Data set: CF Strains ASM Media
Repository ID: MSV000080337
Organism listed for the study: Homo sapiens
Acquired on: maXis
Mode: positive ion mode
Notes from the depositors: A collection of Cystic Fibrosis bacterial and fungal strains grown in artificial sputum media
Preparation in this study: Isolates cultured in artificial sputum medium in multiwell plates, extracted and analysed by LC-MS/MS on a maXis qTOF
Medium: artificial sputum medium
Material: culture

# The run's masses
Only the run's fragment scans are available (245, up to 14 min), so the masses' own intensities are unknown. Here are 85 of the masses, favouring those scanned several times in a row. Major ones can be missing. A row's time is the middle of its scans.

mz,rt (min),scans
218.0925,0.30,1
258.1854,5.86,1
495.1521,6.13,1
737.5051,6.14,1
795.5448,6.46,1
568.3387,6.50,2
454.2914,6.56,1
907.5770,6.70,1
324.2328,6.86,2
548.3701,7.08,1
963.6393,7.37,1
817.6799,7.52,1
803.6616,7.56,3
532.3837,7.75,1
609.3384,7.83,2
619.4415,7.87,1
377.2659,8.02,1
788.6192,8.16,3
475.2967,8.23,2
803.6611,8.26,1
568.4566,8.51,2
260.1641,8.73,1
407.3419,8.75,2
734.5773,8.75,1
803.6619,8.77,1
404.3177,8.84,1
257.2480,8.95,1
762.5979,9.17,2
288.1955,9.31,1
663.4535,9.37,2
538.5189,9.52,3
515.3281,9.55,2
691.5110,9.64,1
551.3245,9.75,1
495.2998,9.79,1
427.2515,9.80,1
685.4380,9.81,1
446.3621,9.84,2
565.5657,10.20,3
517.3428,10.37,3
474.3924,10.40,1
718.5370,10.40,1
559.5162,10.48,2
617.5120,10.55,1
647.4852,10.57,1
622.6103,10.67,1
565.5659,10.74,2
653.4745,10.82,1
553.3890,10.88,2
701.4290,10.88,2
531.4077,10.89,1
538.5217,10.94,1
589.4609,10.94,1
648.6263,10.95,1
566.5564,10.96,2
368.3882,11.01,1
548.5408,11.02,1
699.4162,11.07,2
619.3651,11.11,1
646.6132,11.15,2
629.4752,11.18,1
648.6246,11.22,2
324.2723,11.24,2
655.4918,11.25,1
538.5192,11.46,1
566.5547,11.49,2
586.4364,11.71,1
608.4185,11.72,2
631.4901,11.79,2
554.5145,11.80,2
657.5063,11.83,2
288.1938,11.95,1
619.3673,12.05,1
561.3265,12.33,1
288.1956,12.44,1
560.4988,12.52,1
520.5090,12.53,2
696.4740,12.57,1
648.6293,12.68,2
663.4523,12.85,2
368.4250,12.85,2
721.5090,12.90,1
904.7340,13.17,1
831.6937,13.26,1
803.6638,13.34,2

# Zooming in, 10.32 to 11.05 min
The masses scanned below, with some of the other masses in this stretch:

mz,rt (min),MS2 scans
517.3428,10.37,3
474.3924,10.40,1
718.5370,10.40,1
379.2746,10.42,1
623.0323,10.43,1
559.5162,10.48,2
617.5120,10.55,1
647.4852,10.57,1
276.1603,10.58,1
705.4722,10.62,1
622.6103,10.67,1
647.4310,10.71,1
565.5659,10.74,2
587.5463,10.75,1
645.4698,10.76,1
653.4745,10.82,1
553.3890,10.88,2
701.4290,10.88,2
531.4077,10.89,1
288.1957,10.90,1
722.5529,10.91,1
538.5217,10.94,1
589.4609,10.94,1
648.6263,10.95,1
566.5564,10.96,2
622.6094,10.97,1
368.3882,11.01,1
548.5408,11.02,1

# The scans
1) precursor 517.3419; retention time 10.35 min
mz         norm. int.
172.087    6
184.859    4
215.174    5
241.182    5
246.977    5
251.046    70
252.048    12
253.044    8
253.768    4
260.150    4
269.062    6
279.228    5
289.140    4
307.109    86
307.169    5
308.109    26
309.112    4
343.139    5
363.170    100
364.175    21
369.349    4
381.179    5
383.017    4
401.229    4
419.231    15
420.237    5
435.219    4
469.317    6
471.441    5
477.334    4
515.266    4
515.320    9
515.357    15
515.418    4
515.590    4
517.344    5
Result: Ion C31H50O4P+, likely [M+H]+ of C31H49O4P; structure open.
Peaks:
251.046: C12H12O4P+
307.109: C16H20O4P+
363.170: C20H28O4P+
419.231: C24H36O4P+ (loss of C7H14)
517.344: C31H50O4P+ precursor
Chance of each structure for C31H49O4P [M+H]+:
CC(C)OP(=O)(Oc1ccc(C(C)(C)C)cc1C(C)(C)C)Oc1ccc(C(C)(C)C)cc1C(C)(C)C (in silico), p=0.14
CCCOP(=O)(Oc1ccc(C(C)(C)C)cc1C(C)(C)C)Oc1ccc(C(C)(C)C)cc1C(C)(C)C (in silico), p=0.06
not listed, p=0.80

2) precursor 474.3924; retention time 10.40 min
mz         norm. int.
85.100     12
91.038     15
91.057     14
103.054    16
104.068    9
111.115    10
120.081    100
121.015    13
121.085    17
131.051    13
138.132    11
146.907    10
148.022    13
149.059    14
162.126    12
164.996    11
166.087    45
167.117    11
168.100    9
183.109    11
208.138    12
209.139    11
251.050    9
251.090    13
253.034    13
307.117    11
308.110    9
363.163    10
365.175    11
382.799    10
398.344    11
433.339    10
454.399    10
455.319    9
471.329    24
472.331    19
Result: Ion C30H52NO3+, likely [M+H]+ of C30H51NO3; structure open.

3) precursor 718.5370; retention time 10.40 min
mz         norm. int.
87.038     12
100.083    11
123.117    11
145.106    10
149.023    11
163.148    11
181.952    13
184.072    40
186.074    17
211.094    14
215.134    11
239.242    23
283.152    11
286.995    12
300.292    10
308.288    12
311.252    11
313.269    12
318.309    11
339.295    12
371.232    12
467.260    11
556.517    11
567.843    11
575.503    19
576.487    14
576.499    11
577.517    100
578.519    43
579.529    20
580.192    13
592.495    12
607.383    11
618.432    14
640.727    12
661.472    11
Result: Composition C39H77NO8P+; not identified further. Likely class: Glycerophospholipids.
Peaks:
123.117: C9H15+
149.023: C8H5O3+
163.148: C12H19+
283.152: C15H23O5+
300.292: C18H38NO2+
371.232: C20H36O4P+
575.503: C37H67O4+
576.499: C36H66NO4+
577.517: C37H69O4+
592.495: C36H66NO5+

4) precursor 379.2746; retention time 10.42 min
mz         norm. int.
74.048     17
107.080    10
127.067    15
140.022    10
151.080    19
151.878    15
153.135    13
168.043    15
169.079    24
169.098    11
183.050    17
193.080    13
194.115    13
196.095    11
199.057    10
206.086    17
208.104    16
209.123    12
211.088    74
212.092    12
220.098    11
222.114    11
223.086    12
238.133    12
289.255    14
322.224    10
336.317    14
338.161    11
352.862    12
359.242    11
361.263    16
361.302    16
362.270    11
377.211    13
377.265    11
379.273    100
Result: Precursor loses H2O to 361.263. Fragments with one fitting formula: 107.080 C3H11N2O2+. No formula scored well. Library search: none.

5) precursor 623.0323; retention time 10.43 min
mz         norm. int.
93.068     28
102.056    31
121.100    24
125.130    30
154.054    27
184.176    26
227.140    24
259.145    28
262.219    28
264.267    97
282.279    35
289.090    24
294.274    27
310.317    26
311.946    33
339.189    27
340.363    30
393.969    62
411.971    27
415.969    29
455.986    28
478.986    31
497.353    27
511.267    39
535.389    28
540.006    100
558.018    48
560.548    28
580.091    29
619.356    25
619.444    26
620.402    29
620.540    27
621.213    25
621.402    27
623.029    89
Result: Fragments with one fitting formula: 102.056 C4H8NO2+. No formula scored well. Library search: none.

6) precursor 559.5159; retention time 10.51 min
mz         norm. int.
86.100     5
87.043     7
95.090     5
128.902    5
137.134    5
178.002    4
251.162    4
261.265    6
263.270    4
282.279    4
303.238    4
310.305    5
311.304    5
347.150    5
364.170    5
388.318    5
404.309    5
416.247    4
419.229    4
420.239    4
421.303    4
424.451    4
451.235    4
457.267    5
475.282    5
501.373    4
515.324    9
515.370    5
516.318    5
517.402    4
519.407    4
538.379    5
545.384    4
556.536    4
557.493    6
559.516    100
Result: Tentative composition C34H68N2NaO2+. Another ion of the same compound would help confirm this.

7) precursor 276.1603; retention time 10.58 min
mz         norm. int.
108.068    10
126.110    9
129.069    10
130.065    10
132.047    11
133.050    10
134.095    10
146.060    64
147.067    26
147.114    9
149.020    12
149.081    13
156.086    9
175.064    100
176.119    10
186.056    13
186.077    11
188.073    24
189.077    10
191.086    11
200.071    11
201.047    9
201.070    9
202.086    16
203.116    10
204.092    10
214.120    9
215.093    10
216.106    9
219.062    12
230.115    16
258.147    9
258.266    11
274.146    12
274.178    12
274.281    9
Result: Ion C16H22NO3+, likely [M+H]+ of C16H21NO3; structure open.
Peaks:
129.069: C10H9+
130.065: C9H8N+
146.060: C9H8NO+
191.086: C15H11+
202.086: C12H12NO2+ (loss of C4H10O)
258.147: C16H20NO2+ (loss of H2O)

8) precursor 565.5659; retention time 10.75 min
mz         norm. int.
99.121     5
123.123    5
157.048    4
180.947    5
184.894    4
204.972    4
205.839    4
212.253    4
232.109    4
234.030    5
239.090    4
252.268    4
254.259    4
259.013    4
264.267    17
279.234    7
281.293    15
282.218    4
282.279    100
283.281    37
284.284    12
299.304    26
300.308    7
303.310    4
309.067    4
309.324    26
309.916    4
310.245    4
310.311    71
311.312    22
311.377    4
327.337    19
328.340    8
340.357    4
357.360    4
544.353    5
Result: Tentative composition C36H73N2O2+.
Peaks:
252.268: C17H34N+
264.267: C18H34N+
282.279: C18H36NO+
299.304: C18H39N2O+
309.324: C20H41N2+
310.311: C20H40NO+
327.337: C20H43N2O+
Chance of each structure for C36H72N2O2 [M+H]+:
N-[2-(hexadecanoylamino)ethyl]octadecanamide, CCCCCCCCCCCCCCCCCC(=O)NCCNC(=O)CCCCCCCCCCCCCCC, p=0.27
N-[4-(hexadecanoylamino)butyl]hexadecanamide, CCCCCCCCCCCCCCCC(=O)NCCCCNC(=O)CCCCCCCCCCCCCCC, p=0.07
not listed, p=0.66

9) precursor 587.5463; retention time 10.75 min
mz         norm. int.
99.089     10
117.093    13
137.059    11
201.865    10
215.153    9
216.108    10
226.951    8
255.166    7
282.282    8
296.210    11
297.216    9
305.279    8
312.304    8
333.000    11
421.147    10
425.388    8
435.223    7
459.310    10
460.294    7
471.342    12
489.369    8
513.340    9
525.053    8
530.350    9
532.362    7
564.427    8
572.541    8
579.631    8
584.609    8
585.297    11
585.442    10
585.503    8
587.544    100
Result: Composition C36H72N2NaO2+; not identified further. Another ion of the same compound would help confirm this.

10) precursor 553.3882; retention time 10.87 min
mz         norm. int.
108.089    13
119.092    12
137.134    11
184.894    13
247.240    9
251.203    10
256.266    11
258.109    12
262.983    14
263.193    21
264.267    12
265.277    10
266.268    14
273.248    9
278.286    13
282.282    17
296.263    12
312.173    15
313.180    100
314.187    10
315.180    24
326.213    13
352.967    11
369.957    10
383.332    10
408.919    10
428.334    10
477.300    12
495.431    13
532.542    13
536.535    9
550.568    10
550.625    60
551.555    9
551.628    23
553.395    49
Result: Tentative composition C30H58NaO5S+. This scan alone may not settle the call. Some main peaks are unassigned, so the spectrum may be mixed.

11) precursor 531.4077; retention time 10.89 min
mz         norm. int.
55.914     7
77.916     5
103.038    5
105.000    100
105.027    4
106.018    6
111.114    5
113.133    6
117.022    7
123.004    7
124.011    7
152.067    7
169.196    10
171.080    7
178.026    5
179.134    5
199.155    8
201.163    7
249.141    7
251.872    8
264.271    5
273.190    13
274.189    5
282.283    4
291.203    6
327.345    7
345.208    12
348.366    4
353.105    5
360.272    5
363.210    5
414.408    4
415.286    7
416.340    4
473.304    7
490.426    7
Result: [M+H]+ of C30H58O5S; a weak lead is CCCCCCCCCCCCOC(=O)CCSCCC(=O)OCCCCCCC(O)CCCCC or something close to it. Likely class: Carboxylic acids and derivatives.
Peaks:
103.038: C4H7O3+
105.000: C3H5O2S+
113.133: C8H17+
169.196: C12H25+
171.080: C12H11O+
201.163: C15H21+
273.190: C15H29O2S+
345.208: C18H33O4S+
415.286: C23H43O4S+

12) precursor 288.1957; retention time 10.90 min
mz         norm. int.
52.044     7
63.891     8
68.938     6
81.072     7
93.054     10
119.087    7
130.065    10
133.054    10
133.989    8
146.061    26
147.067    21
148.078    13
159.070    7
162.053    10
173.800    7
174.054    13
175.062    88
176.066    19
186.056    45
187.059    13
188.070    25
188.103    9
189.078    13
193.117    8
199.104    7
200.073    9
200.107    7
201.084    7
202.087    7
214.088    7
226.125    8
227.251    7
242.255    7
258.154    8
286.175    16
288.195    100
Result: Composition C18H26NO2+; not identified further. Likely class: Quinolines and derivatives.
Peaks:
130.065: C9H8N+
146.061: C9H8NO+
174.054: C10H8NO2+
188.070: C11H10NO2+
200.107: C13H14NO+ (loss of C5H12O)
202.087: C12H12NO2+ (loss of C6H14)
288.195: C18H26NO2+ precursor

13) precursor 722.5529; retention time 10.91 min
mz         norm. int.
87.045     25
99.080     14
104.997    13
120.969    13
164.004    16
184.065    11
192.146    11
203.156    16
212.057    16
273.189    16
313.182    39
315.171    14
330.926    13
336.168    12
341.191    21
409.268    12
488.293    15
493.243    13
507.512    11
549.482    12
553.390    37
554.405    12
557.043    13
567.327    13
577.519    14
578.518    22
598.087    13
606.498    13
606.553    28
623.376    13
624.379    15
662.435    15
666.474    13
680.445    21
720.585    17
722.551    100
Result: Composition C40H77NNaO8+; not identified further. Another ion of the same compound would help confirm this.

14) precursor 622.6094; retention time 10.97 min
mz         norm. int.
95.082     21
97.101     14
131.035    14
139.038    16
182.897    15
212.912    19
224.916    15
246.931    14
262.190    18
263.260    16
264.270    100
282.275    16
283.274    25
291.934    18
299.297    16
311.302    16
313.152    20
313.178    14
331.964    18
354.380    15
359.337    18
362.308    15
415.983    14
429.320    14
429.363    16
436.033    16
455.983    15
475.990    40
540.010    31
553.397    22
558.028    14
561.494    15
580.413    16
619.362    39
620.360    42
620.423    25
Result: Tentative composition C40H80NO3+. This scan alone may not settle the call.

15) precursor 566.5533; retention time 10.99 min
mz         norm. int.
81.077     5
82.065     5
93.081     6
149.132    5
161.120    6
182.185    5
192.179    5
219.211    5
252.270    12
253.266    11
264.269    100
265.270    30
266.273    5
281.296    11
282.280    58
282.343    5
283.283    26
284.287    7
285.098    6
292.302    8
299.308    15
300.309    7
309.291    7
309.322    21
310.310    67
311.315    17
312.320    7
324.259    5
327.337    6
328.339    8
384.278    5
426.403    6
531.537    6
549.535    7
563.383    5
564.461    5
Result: Level 3: Cer 18:1;O2/18:0 | C36H71NO3 | [M+H]+.
Peaks:
82.065: C5H8N+
149.132: C11H17+
219.211: C16H27+
252.270: C17H34N+
264.269: C18H34N+
282.280: C18H36NO+
292.302: C20H38N+
310.310: C20H40NO+

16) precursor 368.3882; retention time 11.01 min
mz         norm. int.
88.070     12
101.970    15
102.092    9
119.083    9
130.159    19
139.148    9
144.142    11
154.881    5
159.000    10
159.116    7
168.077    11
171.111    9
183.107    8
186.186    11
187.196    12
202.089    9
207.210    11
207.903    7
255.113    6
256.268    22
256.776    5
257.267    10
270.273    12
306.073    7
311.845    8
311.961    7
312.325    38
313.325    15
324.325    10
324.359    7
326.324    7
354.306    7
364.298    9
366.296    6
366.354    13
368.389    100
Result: Tentative composition C24H50NO+.

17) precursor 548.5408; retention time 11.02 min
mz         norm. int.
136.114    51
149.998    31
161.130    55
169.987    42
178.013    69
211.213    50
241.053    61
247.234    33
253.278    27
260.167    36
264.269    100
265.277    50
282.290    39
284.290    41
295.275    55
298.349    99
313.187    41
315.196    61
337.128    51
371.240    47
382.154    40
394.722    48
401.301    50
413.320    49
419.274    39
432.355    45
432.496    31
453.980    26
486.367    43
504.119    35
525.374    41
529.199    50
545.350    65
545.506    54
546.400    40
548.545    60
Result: [M+H-H2O]+ of Cer 18:1;O2/18:0, C36H71NO3 (rule-based lipid annotation).
Peaks:
264.269: C18H34N+
298.349: C20H44N+
548.545: C36H70NO2+ precursor

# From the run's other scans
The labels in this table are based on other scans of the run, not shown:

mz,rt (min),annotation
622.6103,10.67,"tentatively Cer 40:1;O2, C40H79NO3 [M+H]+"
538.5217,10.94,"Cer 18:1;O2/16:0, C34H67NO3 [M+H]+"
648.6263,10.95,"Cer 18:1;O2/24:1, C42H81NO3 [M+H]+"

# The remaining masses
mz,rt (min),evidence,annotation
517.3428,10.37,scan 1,probably C31H49O4P [M+H]+
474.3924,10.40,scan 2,probably C30H51NO3 [M+H]+
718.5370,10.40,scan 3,C39H77NO8P+
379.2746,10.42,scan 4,unknown
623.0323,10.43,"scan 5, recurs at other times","unknown (perhaps background, or a peak's tail)"
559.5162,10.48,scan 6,tentatively C34H68N2NaO2+
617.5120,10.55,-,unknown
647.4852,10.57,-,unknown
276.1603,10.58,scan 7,probably C16H21NO3 [M+H]+
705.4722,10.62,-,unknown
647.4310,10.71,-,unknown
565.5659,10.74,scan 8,tentatively C36H73N2O2+
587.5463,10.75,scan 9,probably C36H72N2NaO2+
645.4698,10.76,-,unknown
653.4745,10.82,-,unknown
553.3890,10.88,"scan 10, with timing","probably [M+Na]+ of the molecule that gives 531.4077 (tentatively CCCCCCCCCCCCOC(=O)CCSCCC(=O)OCCCCCCC(O)CCCCC or an isomer), usually a lab contaminant"
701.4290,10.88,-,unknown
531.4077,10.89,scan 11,"tentatively CCCCCCCCCCCCOC(=O)CCSCCC(=O)OCCCCCCC(O)CCCCC or an isomer, C30H58O5S [M+H]+, usually a lab contaminant"
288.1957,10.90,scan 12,C18H26NO2+
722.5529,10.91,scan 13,probably C40H77NNaO8+
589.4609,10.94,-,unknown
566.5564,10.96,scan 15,"Cer 18:1;O2/18:0, C36H71NO3 [M+H]+"
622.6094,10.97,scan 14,tentatively C40H80NO3+
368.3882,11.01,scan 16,tentatively C24H50NO+
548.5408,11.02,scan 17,"Cer 18:1;O2/18:0, C36H71NO3 [M+H-H2O]+"

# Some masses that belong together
- At 10.89 min, 2 masses probably come from one molecule, tentatively CCCCCCCCCCCCOC(=O)CCSCCC(=O)OCCCCCCC(O)CCCCC or an isomer (C30H58O5S), usually a lab contaminant: 531.4077 [M+H]+ and 553.3890 [M+Na]+.